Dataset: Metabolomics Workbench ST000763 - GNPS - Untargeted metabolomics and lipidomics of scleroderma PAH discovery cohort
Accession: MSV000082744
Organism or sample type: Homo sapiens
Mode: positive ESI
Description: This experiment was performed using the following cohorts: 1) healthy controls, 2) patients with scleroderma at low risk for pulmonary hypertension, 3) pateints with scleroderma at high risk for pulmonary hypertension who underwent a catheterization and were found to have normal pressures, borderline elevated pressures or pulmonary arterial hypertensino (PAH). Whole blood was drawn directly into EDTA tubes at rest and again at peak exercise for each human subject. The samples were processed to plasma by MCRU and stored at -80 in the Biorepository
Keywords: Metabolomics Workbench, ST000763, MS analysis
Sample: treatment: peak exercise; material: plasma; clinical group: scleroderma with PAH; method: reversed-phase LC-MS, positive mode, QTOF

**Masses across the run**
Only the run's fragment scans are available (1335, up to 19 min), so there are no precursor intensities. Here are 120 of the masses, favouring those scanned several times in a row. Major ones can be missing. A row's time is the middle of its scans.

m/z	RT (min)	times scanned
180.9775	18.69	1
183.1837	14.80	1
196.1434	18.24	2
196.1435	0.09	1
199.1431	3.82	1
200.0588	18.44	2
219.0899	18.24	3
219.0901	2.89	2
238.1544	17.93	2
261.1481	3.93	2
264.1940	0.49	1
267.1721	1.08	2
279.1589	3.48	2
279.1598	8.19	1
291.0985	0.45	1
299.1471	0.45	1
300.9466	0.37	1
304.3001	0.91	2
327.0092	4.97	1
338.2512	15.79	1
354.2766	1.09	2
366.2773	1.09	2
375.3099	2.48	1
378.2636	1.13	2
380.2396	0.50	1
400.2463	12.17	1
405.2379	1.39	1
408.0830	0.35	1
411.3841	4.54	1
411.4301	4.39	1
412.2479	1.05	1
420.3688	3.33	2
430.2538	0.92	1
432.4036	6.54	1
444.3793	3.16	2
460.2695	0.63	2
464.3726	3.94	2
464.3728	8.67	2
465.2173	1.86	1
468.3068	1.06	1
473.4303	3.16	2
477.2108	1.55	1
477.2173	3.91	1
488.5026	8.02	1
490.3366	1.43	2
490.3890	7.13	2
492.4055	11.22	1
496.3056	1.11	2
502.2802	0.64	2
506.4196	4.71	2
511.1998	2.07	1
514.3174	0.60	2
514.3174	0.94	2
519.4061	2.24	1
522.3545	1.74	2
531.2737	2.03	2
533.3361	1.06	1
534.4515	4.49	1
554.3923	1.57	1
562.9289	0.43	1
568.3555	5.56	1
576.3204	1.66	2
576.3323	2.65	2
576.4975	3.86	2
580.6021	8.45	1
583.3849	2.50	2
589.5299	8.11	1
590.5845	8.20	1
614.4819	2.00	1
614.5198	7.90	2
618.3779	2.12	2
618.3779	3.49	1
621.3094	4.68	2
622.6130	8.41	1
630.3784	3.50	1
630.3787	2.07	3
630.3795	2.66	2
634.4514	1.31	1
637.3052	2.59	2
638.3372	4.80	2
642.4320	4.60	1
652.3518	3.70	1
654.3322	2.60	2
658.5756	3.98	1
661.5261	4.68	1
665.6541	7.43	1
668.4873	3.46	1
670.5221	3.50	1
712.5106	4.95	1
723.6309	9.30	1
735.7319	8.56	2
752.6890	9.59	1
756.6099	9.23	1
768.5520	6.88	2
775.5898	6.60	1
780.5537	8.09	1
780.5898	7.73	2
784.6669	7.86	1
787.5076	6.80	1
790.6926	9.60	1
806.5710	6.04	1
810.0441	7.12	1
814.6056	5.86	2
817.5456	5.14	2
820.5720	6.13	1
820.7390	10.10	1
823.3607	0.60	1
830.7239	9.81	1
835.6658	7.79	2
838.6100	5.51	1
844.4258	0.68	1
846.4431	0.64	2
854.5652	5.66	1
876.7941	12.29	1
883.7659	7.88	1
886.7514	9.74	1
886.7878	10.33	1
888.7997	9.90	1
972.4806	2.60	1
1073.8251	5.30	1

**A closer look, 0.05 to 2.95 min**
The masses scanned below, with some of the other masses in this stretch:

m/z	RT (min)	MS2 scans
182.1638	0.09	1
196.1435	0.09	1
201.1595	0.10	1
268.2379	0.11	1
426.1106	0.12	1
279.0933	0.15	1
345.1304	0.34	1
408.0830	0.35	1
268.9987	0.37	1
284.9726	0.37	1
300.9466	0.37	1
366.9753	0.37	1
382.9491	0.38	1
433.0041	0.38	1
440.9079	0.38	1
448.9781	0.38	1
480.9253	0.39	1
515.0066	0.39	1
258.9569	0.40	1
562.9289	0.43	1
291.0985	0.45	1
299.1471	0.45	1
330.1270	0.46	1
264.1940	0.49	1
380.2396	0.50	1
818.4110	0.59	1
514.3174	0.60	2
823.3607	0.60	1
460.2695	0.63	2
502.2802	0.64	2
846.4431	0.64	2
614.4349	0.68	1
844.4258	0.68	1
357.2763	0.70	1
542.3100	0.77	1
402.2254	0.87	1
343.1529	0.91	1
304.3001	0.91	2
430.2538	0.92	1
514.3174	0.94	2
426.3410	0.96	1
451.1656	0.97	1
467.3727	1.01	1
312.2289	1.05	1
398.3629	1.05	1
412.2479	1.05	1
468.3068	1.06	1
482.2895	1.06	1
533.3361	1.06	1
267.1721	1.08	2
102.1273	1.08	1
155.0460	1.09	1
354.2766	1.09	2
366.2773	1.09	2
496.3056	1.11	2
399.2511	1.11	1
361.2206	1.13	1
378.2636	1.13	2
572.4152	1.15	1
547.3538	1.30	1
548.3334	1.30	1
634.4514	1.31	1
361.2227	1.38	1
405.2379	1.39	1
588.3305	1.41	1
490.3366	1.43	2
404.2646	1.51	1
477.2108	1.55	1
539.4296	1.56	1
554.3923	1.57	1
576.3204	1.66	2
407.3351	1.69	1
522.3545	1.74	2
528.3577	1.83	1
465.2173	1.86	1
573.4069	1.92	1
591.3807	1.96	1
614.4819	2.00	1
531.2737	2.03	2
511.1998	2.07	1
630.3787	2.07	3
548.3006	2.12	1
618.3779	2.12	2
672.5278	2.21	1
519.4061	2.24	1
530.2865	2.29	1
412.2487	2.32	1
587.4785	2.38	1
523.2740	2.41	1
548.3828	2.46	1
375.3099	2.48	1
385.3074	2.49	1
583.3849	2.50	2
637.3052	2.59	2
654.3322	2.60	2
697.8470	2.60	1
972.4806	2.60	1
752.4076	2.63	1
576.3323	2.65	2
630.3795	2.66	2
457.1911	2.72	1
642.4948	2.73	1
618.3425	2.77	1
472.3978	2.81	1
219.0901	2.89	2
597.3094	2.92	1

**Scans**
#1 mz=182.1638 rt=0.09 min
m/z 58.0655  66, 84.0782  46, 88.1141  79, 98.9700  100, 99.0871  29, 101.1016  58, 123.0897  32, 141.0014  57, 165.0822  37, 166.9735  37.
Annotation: Losses from the precursor: C3H9N to 123.0897. By mass alone: 58.0655 C3H8N+.

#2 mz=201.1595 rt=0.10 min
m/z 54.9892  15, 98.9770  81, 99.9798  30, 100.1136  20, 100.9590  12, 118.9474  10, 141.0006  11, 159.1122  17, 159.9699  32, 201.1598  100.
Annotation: Tentative composition C10H21N2O2+. This spectrum alone may not be enough to confirm it.

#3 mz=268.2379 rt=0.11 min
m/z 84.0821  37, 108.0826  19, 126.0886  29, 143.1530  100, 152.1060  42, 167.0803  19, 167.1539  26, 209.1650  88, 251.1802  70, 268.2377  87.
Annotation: Losses from the precursor: C3H9N to 209.1650. By mass alone: 167.1539 C10H19N2+.

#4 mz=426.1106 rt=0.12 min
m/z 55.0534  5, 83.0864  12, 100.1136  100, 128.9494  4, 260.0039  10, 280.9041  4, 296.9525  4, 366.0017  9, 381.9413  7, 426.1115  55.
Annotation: By mass alone: 83.0864 C6H11+, 55.0534 C4H7+.

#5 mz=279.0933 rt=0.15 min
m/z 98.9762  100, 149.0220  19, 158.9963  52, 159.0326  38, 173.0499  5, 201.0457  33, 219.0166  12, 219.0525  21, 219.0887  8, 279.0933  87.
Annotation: The ion is C18H16OP+. Much of the strong signal is not assigned to this ion.

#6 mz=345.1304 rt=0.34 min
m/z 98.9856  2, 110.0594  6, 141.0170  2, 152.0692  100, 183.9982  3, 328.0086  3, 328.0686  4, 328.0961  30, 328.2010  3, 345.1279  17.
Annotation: Not annotated.

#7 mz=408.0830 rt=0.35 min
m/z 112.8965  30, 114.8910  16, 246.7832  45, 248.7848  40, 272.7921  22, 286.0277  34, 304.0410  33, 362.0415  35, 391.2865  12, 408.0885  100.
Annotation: Losses from the precursor: C2H6O to 362.0415.

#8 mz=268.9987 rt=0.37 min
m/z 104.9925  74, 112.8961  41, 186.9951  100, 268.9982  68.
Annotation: Probably not a sample metabolite as such: salt cluster ion, C6H9O6Na4+. Confidence 0.97.

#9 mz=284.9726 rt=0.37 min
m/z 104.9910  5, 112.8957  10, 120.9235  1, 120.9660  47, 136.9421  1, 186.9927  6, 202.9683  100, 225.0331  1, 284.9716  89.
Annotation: Reads as inorganic or metal-containing ion. Confidence 0.80.

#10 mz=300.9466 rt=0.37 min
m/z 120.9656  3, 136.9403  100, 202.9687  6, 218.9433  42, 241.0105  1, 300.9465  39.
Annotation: Reads as inorganic or metal-containing ion. Confidence 0.80.

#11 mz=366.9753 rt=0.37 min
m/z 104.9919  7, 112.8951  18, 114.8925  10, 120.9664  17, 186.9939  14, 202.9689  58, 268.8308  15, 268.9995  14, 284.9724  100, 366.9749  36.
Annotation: Reads as inorganic or metal-containing ion. Confidence 0.80.

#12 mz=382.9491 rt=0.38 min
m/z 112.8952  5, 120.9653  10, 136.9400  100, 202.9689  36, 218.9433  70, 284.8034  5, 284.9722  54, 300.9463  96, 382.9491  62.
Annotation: Reads as inorganic or metal-containing ion. Confidence 0.80.

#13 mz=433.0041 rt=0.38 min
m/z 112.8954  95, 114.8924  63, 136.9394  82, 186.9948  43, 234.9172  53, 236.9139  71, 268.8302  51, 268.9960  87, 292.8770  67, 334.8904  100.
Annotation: Reads as inorganic or metal-containing ion. Confidence 0.80.

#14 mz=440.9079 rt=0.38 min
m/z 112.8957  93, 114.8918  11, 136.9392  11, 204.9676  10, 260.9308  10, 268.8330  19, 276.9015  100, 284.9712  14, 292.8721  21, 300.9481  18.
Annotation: Reads as inorganic or metal-containing ion. Confidence 0.80.

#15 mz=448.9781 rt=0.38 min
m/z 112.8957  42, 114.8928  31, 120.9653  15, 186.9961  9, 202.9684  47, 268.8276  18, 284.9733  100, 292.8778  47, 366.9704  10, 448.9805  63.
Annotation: Reads as inorganic or metal-containing ion. Confidence 0.80.

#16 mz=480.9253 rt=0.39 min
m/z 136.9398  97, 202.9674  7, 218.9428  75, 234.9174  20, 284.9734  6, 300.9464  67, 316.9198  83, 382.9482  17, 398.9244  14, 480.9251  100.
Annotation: Reads as inorganic or metal-containing ion. Confidence 0.80.

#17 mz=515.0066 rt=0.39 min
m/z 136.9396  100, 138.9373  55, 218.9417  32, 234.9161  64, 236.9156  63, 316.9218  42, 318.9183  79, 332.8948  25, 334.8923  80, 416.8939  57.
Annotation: Reads as inorganic or metal-containing ion. Confidence 0.80.

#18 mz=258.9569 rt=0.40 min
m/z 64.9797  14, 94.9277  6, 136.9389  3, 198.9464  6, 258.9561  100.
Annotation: Reads as inorganic or metal-containing ion. Confidence 0.65.

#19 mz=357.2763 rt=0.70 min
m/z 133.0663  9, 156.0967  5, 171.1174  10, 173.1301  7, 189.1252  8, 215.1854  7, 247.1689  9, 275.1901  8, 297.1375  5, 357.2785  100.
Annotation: Tentatively the lipid FA 22:3 (C22H38O2, [M+Na]+).

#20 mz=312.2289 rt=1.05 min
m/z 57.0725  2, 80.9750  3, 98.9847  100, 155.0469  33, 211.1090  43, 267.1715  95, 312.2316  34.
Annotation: Likely formula C14H31O4P ([M+NH4]+, ion C14H35NO4P+). Confidence 0.71. Class: Organic phosphoric acids and derivatives.
Fragment ions: 98.9847 H4O4P+ | 155.0469 C4H12O4P+ | 211.1090 C8H20O4P+ | 267.1715 C12H28O4P+ | 312.2316 C14H35NO4P+ precursor
Structure candidates for C14H31O4P [M+NH4]+, most likely first: dibutyl hexyl phosphate, CCCCCCOP(=O)(OCCCC)OCCCC: 0.11 | butyl ethyl octyl phosphate, CCCCCCCCOP(=O)(OCC)OCCCC: 0.04 | something else: 0.85

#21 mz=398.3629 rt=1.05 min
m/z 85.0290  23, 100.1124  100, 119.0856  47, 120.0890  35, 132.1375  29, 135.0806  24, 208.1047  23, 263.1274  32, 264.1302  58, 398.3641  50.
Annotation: Tentative composition C24H48NO3+.

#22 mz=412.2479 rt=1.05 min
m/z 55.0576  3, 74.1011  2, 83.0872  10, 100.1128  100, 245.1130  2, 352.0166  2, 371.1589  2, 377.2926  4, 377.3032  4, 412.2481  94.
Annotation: By mass alone: 100.1128 C6H14N+. Tentative formulas, best first: C25H34NO4+ 0.25.

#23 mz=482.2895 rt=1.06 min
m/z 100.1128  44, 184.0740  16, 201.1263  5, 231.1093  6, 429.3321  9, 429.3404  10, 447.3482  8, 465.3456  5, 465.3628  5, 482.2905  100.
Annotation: By mass alone: 100.1128 C6H14N+. Tentative formulas, best first: C29H40NO5+ 0.10.

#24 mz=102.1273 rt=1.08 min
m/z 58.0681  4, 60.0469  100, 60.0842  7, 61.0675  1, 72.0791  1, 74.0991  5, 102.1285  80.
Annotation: Tentative composition C6H16N+.

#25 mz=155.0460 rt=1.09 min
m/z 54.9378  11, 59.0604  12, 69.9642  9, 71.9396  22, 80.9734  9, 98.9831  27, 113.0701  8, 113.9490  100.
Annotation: Reads as inorganic or metal-containing ion. Confidence 0.80.

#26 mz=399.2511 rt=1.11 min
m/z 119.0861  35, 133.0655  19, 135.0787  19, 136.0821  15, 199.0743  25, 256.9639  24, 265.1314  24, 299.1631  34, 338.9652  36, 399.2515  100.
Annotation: Tentative composition C18H40O7P+. This scan alone may not settle the call.

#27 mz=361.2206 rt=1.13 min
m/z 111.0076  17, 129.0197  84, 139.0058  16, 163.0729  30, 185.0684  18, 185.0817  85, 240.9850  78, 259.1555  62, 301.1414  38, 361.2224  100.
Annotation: The ion is C18H33O7+. This scan alone may not settle the call.

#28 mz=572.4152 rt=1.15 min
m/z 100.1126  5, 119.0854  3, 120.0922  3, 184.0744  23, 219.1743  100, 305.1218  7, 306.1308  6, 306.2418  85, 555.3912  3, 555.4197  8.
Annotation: By mass alone: 100.1126 C6H14N+.

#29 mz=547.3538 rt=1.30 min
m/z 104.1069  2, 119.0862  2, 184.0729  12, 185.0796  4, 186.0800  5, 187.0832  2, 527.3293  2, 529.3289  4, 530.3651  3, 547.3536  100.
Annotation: By mass alone: 119.0862 C9H11+, 104.1069 C5H14NO+.

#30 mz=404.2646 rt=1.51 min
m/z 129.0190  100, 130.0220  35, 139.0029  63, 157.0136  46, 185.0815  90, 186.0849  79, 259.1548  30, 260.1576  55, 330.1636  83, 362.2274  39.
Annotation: By mass alone: 129.0190 C5H5O4+.

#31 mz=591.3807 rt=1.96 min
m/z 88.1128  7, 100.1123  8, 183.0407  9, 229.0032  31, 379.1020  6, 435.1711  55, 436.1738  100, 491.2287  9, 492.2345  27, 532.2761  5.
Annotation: By mass alone: 100.1123 C6H14N+, 88.1128 C5H14N+.

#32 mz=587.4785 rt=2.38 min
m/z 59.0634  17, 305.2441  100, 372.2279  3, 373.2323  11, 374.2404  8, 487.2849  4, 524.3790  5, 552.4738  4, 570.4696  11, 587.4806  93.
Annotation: Tentative formulas, best first: C36H63N2O4+ 0.11.

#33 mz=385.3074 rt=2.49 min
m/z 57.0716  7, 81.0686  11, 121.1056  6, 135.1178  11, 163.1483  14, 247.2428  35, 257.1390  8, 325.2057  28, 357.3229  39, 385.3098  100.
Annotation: By mass alone: 163.1483 C12H19+, 135.1178 C10H15+.

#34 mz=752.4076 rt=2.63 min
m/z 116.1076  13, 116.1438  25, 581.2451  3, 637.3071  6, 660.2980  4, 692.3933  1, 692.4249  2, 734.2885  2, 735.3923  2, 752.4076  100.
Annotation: By mass alone: 116.1438 C7H18N+, 116.1076 C6H14NO+.

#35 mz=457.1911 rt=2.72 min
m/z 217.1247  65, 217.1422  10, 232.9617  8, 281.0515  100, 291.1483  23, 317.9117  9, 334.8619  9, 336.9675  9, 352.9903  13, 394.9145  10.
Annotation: Reads as siloxane background ion. This scan alone may not settle the call. Confidence 0.93.

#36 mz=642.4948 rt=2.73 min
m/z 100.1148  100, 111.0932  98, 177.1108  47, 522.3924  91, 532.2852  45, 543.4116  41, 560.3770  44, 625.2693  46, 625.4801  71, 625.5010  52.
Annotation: Unassigned.

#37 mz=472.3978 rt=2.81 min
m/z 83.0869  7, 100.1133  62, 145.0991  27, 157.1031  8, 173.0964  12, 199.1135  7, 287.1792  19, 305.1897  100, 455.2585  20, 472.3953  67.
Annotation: Unknown.

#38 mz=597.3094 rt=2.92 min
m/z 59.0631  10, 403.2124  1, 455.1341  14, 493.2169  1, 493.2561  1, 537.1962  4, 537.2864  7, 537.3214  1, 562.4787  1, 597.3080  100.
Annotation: Losses from the precursor: C2H4O2 to 537.2864.

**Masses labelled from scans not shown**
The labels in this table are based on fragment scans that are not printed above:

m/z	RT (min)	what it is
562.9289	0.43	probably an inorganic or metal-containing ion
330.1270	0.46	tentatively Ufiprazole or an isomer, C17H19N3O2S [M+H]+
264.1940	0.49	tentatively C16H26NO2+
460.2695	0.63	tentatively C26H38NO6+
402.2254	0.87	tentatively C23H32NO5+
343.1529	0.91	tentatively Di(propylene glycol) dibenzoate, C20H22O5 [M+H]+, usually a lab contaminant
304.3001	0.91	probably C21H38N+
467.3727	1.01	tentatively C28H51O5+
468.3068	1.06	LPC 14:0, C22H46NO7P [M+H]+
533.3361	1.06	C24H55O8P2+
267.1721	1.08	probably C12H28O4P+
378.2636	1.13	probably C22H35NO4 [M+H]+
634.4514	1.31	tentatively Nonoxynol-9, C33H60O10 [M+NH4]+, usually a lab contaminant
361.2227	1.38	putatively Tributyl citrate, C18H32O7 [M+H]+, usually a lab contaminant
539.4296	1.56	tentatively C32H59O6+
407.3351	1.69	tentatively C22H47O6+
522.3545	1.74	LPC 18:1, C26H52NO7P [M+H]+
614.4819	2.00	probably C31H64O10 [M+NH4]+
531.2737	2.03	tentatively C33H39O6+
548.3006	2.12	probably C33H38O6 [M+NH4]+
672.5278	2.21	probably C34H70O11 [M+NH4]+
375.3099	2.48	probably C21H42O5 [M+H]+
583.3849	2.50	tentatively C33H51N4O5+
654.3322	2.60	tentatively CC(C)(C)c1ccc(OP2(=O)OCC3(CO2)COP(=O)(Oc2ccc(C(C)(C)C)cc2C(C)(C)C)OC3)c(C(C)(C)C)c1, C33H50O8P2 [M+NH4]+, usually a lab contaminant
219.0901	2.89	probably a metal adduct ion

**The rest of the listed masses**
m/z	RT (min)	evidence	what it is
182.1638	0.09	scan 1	unassigned
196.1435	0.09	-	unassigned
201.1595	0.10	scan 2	tentatively C10H21N2O2+
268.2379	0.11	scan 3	unassigned
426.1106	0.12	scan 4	unassigned
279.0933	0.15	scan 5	probably C18H16OP+ (the spectrum may be mixed)
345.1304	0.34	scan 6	unassigned
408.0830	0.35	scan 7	unassigned
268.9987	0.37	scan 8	probably a salt cluster ion
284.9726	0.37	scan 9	probably an inorganic or metal-containing ion
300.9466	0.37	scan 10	probably an inorganic or metal-containing ion
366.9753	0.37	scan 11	probably an inorganic or metal-containing ion
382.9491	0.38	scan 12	probably an inorganic or metal-containing ion
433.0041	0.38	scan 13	probably an inorganic or metal-containing ion
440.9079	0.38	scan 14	probably an inorganic or metal-containing ion
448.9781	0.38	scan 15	probably an inorganic or metal-containing ion
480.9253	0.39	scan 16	probably an inorganic or metal-containing ion
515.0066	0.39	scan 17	probably an inorganic or metal-containing ion
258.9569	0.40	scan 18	probably an inorganic or metal-containing ion
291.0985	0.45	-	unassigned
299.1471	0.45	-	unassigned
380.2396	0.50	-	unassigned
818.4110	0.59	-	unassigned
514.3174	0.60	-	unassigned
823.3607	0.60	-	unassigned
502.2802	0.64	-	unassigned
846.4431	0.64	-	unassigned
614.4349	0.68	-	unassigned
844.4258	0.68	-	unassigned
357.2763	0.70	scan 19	tentatively FA 22:3, C22H38O2 [M+Na]+
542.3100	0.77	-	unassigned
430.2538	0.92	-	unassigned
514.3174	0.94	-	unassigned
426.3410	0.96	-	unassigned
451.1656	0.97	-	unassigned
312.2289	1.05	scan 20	probably C14H31O4P [M+NH4]+
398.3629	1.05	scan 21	tentatively C24H48NO3+
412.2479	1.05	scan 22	unassigned
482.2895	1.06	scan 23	unassigned
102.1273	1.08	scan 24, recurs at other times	tentatively C6H16N+ (perhaps background, or a peak's tail)
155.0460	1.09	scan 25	probably an inorganic or metal-containing ion
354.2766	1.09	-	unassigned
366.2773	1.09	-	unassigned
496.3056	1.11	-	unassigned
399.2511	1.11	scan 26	tentatively C18H40O7P+
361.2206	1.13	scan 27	probably C18H33O7+
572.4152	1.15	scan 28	unassigned
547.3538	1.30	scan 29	unassigned
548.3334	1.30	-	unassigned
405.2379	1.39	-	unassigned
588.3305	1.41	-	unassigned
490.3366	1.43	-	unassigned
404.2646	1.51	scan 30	unassigned
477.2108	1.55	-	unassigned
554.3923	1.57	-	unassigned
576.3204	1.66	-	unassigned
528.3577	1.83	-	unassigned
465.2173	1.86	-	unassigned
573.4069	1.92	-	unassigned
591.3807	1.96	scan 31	unassigned
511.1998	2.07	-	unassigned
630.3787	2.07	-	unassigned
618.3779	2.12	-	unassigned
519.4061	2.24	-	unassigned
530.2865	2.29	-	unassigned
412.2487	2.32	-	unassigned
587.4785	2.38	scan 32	unassigned
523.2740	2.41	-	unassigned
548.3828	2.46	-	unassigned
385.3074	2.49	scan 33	unassigned
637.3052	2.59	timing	probably [M+H]+ of the molecule that gives 654.3322 (C33H50O8P2), usually a lab contaminant
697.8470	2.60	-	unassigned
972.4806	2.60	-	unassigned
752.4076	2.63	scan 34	unassigned
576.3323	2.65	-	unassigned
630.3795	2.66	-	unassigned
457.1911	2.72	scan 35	probably a siloxane background ion
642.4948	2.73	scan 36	unassigned
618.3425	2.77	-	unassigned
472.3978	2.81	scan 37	unassigned
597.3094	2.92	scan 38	unassigned

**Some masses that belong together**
- At 2.60 min, 2 masses probably come from one molecule, tentatively CC(C)(C)c1ccc(OP2(=O)OCC3(CO2)COP(=O)(Oc2ccc(C(C)(C)C)cc2C(C)(C)C)OC3)c(C(C)(C)C)c1 (C33H50O8P2), usually a lab contaminant: 654.3322 [M+NH4]+ and 637.3052 [M+H]+.